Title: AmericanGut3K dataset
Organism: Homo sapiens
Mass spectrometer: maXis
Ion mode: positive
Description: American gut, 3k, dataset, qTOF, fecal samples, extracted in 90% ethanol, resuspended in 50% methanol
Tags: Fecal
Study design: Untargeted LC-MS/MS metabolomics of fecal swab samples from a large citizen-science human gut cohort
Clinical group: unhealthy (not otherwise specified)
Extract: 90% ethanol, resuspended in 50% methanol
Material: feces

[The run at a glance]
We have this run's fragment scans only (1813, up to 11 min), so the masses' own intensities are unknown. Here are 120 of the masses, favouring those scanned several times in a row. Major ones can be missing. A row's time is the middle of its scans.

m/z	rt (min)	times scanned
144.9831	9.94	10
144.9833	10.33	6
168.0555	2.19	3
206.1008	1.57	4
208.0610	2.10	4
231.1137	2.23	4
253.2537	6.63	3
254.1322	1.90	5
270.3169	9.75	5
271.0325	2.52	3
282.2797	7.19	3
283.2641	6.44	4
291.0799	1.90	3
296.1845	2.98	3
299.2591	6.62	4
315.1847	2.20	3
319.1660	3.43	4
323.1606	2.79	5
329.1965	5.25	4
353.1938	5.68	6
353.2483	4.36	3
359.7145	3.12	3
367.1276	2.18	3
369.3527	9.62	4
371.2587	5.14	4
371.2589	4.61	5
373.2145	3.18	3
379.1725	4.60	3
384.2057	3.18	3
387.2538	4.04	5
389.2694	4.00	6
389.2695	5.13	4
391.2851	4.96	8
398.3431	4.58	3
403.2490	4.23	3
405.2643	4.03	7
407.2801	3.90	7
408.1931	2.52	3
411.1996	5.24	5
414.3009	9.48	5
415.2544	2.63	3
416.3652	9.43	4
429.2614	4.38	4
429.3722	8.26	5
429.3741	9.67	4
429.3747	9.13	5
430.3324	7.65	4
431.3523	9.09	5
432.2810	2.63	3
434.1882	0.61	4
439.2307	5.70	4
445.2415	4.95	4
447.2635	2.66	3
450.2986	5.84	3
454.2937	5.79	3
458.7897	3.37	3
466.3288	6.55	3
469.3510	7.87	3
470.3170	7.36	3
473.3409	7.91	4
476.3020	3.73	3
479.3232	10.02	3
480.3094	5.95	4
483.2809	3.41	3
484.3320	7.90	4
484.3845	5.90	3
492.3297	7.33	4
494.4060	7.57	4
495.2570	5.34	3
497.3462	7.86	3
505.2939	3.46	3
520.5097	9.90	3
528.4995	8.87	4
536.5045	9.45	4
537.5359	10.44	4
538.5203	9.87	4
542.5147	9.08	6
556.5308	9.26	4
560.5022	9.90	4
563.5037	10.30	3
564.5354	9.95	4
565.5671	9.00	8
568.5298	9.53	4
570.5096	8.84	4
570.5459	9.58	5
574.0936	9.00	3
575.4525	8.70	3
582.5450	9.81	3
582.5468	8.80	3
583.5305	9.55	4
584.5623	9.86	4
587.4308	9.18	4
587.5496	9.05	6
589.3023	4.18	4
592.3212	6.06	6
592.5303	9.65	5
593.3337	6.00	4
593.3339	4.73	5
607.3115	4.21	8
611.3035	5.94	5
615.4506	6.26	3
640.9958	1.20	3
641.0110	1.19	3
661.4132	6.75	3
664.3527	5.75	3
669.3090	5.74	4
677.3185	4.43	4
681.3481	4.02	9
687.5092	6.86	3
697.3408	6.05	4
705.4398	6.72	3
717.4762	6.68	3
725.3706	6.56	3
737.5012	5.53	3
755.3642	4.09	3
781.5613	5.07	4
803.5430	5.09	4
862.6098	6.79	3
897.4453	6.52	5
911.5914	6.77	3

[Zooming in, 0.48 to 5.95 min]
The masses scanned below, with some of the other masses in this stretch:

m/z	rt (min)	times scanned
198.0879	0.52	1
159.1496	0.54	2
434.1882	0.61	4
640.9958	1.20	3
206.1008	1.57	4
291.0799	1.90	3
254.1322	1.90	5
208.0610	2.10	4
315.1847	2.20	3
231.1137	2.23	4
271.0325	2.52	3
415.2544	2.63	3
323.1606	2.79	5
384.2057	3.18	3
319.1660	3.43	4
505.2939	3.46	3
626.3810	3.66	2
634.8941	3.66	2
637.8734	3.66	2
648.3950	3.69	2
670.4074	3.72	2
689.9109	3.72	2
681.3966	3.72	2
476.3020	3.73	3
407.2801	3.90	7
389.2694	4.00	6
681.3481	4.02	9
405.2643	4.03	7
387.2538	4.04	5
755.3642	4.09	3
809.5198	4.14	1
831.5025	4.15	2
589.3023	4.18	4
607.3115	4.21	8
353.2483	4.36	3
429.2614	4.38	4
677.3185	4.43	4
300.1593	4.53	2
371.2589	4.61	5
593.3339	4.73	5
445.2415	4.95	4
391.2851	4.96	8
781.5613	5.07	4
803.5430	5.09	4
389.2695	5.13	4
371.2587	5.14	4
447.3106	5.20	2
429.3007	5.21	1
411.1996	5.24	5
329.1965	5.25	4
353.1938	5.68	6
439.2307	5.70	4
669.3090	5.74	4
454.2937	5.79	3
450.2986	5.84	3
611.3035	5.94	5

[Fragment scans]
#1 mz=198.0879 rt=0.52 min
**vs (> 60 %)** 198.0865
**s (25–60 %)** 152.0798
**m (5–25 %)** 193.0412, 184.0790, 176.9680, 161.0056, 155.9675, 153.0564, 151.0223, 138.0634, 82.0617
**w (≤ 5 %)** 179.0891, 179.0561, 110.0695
Best ion formula, uncertain: C8H12N3O3+. The call may need more than this one scan.

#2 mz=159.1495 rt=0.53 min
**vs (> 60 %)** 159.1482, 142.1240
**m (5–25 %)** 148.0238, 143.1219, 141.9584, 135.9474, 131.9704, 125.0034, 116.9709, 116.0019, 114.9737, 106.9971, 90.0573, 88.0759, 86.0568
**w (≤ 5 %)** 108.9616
Ion C8H19N2O+, likely [M+H]+ of C8H18N2O; structure open.
Candidates for C8H18N2O [M+H]+, with the chance of each:
  putrescine-C4:0, CCCC(=O)NCCCCN (0.10)
  N-isobutyrylputrescine, CC(C)C(=O)NCCCCN (0.04)
  not listed (0.86)
Peak assignments:
  88.0759 C4H10NO+ loss of C4H9N
  142.1240 C8H16NO+ loss of NH3
  159.1482 C8H19N2O+ (precursor)

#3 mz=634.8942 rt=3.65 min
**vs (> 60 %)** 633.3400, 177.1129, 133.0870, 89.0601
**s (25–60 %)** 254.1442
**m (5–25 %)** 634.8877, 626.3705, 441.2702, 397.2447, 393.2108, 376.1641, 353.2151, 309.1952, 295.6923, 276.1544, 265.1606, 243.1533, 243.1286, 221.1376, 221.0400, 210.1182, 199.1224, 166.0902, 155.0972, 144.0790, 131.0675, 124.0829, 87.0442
By mass alone: 133.0870 C6H13O3+, 89.0601 C4H9O2+, 87.0442 C4H7O2+. Possible markers: 133.0870 (polyethylene glycol unit), 89.0601 (polyethylene glycol unit). No formula scored well. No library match.

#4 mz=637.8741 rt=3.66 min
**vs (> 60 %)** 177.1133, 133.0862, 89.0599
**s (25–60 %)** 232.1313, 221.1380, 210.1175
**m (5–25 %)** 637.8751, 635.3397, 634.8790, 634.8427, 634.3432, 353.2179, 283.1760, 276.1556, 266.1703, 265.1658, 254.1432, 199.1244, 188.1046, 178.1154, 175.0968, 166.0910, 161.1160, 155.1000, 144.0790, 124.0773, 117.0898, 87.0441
By mass alone: 89.0599 C4H9O2+, 87.0441 C4H7O2+. Possible markers: 89.0599 (polyethylene glycol unit). No formula scored well. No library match.

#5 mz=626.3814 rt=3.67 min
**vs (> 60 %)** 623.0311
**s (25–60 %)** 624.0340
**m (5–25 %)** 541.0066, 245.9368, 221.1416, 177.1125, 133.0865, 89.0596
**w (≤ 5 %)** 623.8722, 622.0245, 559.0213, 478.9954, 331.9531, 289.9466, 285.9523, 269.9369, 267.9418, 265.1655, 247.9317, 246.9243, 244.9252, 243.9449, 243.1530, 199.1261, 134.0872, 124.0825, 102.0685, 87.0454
By mass alone: 133.0865 C6H13O3+, 89.0596 C4H9O2+. Possible markers: 133.0865 (polyethylene glycol unit), 89.0596 (polyethylene glycol unit). No formula scored well. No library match.

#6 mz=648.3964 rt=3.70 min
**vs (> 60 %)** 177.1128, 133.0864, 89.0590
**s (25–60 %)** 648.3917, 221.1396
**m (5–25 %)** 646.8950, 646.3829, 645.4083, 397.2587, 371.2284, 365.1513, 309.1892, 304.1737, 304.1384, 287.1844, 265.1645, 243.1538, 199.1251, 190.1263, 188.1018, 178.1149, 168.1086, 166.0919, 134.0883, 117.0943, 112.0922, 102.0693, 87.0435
Best ion formula, uncertain: C32H58NO12+. A better scan would help confirm this.
Peak assignments:
  87.0435 C4H7O2+
  89.0590 C4H9O2+
  133.0864 C6H13O3+
  177.1128 C8H17O4+
  221.1396 C10H21O5+
  265.1645 C12H25O6+
  304.1384 C13H22NO7+
  371.2284 C16H35O9+
  397.2587 C22H37O6+
  648.3917 C32H58NO12+ (precursor)

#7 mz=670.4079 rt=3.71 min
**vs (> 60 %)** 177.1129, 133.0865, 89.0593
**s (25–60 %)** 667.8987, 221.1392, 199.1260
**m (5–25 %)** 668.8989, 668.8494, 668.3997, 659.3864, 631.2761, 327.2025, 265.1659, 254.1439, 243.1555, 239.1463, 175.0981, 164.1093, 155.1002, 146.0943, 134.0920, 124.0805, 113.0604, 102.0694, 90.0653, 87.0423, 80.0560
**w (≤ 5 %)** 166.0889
By mass alone: 133.0865 C6H13O3+, 113.0604 C6H9O2+, 89.0593 C4H9O2+. Possible markers: 133.0865 (polyethylene glycol unit), 89.0593 (polyethylene glycol unit). No formula scored well. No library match.

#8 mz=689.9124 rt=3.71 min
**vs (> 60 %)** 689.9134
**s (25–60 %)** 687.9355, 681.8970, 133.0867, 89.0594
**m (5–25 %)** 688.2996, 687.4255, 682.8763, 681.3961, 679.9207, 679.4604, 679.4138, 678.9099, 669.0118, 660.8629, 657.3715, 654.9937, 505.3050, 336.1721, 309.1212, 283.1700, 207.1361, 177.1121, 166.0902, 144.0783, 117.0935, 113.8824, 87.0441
By mass alone: 133.0867 C6H13O3+, 89.0594 C4H9O2+, 87.0441 C4H7O2+. Possible markers: 133.0867 (polyethylene glycol unit), 89.0594 (polyethylene glycol unit). No formula scored well. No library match.

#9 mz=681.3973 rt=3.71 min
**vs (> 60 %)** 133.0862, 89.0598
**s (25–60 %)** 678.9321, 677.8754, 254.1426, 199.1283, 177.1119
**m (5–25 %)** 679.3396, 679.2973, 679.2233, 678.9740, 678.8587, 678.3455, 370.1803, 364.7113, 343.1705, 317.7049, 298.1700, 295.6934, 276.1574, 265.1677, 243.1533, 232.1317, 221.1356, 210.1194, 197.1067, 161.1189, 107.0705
By mass alone: 107.0705 C4H11O3+, 89.0598 C4H9O2+. Possible markers: 89.0598 (polyethylene glycol unit). No formula scored well. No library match.

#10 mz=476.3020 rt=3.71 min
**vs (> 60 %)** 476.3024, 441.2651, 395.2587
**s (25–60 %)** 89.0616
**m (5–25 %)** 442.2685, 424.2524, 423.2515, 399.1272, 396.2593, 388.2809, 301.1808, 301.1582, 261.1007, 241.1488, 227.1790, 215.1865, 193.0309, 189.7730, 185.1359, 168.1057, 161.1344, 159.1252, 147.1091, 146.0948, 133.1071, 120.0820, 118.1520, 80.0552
Best ion formula, uncertain: C27H42NO6+.

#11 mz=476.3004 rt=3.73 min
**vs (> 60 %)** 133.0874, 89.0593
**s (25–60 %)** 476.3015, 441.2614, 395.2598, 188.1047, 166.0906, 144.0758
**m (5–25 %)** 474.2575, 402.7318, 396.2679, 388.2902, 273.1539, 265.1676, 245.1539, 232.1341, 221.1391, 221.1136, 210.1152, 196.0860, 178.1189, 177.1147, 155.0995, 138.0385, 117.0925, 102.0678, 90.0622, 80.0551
Best ion formula, uncertain: C27H42NO6+. A better scan would help confirm this.

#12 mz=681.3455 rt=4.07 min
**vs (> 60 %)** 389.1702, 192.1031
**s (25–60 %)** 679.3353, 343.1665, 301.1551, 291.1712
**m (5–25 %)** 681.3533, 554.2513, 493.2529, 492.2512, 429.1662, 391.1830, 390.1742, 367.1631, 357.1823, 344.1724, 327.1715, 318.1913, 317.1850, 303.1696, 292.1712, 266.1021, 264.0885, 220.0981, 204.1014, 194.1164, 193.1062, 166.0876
Best ion formula, uncertain: C36H49N4O9+.
Peak assignments:
  166.0876 C9H12NO2+
  192.1031 C11H14NO2+
  220.0981 C12H14NO3+
  264.0885 C13H14NO5+
  266.1021 C13H16NO5+
  291.1712 C16H23N2O3+
  292.1712 C20H22NO+
  301.1551 C17H21N2O3+
  303.1696 C17H23N2O3+
  327.1715 C19H23N2O3+
  343.1665 C19H23N2O4+
  357.1823 C20H25N2O4+
  367.1631 C16H23N4O6+
  391.1830 C15H27N4O8+
  429.1662 C22H25N2O7+
  492.2512 C28H34N3O5+
  554.2513 C29H36N3O8+
  681.3533 C36H49N4O9+ (precursor)

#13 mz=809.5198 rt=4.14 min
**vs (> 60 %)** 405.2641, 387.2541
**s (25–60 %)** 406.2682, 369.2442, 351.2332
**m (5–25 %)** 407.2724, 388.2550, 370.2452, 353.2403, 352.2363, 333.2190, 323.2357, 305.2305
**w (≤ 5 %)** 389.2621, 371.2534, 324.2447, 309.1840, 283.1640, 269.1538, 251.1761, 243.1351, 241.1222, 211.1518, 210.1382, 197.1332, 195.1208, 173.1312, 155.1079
Composition C48H73O10+; not identified further. Likely class: Steroids and steroid derivatives.
Peak assignments:
  351.2332 C24H31O2+
  369.2442 C24H33O3+
  387.2541 C24H35O4+
  405.2641 C24H37O5+

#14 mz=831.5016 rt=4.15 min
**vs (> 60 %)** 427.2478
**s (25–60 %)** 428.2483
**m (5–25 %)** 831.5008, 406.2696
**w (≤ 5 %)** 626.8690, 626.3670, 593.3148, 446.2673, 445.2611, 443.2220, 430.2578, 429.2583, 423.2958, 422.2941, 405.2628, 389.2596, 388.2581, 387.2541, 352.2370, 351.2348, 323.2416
Composition C48H72NaO10+; not identified further. Likely class: Steroids and steroid derivatives.
Peak assignments:
  387.2541 C24H35O4+
  831.5008 C48H72NaO10+ (precursor)

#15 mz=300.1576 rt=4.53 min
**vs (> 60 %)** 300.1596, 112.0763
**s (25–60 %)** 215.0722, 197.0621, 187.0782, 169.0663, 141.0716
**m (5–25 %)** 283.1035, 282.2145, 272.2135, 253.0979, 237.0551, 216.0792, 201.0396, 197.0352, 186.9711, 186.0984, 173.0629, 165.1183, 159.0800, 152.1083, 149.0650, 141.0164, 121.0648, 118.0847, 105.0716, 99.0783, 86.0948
By mass alone: 152.1083 C9H14NO+, 112.0763 C6H10NO+. No formula scored well. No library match.

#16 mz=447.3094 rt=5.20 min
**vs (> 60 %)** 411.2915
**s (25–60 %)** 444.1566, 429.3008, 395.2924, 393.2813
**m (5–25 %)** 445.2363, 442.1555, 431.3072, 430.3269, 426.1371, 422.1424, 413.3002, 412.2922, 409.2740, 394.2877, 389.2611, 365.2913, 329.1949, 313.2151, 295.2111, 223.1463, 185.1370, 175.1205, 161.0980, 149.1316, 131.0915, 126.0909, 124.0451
Best ion formula, uncertain: C27H43O5+.
Candidates for C27H42O5 [M+H]+, with the chance of each:
  CC(CCC(=O)O)C1CCC2(C)C3C(=O)CC4C(C)(C)C(O)CCC4(C)C3C(=O)CC12C (0.19)
  not listed (0.81)
Peak assignments:
  393.2813 C27H37O2+ loss of 3 H2O
  394.2877 C27H38O2+•
  411.2915 C27H39O3+ loss of 2 H2O
  429.3008 C27H41O4+ loss of H2O

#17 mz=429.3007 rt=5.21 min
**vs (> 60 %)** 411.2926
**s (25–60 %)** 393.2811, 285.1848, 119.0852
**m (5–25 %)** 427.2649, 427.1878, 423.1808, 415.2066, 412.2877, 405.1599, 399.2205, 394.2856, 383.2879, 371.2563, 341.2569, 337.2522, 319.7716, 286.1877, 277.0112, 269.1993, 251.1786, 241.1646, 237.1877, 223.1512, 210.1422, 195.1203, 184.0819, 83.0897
Composition C27H41O4+; not identified further.
Peak assignments:
  119.0852 C9H11+
  285.1848 C19H25O2+
  337.2522 C24H33O+ loss of C3H8O3
  393.2811 C27H37O2+ loss of 2 H2O
  411.2926 C27H39O3+ loss of H2O

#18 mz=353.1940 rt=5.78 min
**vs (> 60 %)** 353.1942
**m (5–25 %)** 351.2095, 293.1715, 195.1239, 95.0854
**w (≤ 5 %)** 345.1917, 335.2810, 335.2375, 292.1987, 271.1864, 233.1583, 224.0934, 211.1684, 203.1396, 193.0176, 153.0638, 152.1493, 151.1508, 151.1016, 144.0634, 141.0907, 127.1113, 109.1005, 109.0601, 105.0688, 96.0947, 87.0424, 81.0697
Composition C17H30NaO6+; not identified further. A better scan would help confirm this.

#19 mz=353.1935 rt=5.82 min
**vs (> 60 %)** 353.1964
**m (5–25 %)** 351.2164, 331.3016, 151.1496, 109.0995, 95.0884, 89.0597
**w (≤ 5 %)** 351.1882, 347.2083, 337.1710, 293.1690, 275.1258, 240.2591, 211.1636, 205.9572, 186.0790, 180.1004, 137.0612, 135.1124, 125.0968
Best ion formula, uncertain: C17H30NaO6+. A better scan would help confirm this.

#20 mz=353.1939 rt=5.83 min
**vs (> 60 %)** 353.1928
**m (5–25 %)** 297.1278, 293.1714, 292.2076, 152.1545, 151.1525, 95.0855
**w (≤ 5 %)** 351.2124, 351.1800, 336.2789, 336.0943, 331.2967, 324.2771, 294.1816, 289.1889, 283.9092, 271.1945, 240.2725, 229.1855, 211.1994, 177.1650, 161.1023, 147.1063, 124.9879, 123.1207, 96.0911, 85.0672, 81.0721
Composition C17H30NaO6+; not identified further. A better scan would help confirm this.

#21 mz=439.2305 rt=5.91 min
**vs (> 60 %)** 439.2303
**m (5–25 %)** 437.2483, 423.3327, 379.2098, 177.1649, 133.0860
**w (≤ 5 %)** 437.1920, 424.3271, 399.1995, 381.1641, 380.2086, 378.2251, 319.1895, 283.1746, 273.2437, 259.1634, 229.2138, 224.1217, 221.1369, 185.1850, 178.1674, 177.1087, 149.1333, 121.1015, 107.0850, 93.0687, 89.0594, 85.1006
Best ion formula, uncertain: C21H36NaO8+.
Peak assignments:
  85.1006 C6H13+
  89.0594 C4H9O2+
  107.0850 C8H11+
  121.1015 C9H13+
  133.0860 C6H13O3+
  149.1333 C11H17+
  177.1649 C13H21+
  273.2437 C16H33O3+
  283.1746 C12H27O7+
  379.2098 C19H32NaO6+ loss of C2H4O2
  399.1995 C18H32NaO8+ loss of C3H4
  439.2303 C21H36NaO8+ (precursor)

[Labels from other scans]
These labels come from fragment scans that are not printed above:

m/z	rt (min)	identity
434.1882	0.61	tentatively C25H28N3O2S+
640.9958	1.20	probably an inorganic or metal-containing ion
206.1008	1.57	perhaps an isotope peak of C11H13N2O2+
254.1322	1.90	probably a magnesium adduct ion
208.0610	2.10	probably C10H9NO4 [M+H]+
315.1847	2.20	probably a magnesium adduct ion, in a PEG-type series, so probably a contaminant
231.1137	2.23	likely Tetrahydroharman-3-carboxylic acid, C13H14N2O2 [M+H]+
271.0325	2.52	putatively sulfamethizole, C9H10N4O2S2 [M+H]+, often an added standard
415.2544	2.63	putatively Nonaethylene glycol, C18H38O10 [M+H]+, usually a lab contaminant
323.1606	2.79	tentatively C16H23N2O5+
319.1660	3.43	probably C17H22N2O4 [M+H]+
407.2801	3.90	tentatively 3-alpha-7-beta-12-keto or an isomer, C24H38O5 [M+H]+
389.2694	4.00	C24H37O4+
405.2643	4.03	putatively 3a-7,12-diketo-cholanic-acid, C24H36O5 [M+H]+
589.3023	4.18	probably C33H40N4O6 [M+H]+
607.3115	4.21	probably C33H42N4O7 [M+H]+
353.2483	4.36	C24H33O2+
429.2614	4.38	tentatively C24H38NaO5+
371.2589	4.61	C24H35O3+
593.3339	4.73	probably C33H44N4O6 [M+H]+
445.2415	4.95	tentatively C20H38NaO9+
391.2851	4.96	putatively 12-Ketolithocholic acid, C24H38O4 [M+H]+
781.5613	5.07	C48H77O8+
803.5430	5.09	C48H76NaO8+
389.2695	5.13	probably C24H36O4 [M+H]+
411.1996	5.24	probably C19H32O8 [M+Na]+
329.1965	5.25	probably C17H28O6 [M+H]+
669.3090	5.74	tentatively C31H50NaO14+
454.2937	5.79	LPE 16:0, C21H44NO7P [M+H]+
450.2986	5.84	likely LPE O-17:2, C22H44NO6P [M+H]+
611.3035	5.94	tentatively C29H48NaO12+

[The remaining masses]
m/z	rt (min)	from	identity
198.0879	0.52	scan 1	tentatively C8H12N3O3+
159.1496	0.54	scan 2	probably C8H18N2O [M+H]+
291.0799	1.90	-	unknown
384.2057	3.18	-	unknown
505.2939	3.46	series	likely an ethoxylated polymer, one of a series 44.026 Da apart in neutral mass
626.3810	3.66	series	likely an ethoxylated polymer, one of a series 44.026 Da apart in neutral mass
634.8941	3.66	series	likely an ethoxylated polymer, one of a series 44.026 Da apart in neutral mass
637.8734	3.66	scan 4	unknown
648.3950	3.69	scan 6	tentatively C32H58NO12+, in a PEG-type series, so probably a contaminant
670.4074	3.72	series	likely an ethoxylated polymer, one of a series 44.026 Da apart in neutral mass
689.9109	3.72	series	likely an ethoxylated polymer, one of a series 44.026 Da apart in neutral mass
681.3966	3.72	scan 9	unknown
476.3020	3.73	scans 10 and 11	tentatively C27H42NO6+
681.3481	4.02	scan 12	tentatively C36H49N4O9+
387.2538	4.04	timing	probably [M+H-H2O]+ of the molecule that gives 405.2643 (putatively 3a-7,12-diketo-cholanic-acid)
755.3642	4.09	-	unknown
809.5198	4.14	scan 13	C48H73O10+
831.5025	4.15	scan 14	C48H72NaO10+
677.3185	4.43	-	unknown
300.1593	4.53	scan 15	unknown
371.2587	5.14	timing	probably [M+H-H2O]+ of the molecule that gives 389.2695 (C24H36O4)
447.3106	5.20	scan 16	tentatively C27H43O5+
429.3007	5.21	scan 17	C27H41O4+
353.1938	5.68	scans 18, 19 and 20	probably C17H30NaO6+
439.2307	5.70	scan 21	tentatively C21H36NaO8+

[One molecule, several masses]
- At 4.03 min, 2 masses probably come from one molecule, putatively 3a-7,12-diketo-cholanic-acid (C24H36O5): 405.2643 [M+H]+ and 387.2538 [M+H-H2O]+.
- At 5.13 min, 2 masses probably come from one molecule, C24H36O4: 389.2695 [M+H]+ and 371.2587 [M+H-H2O]+.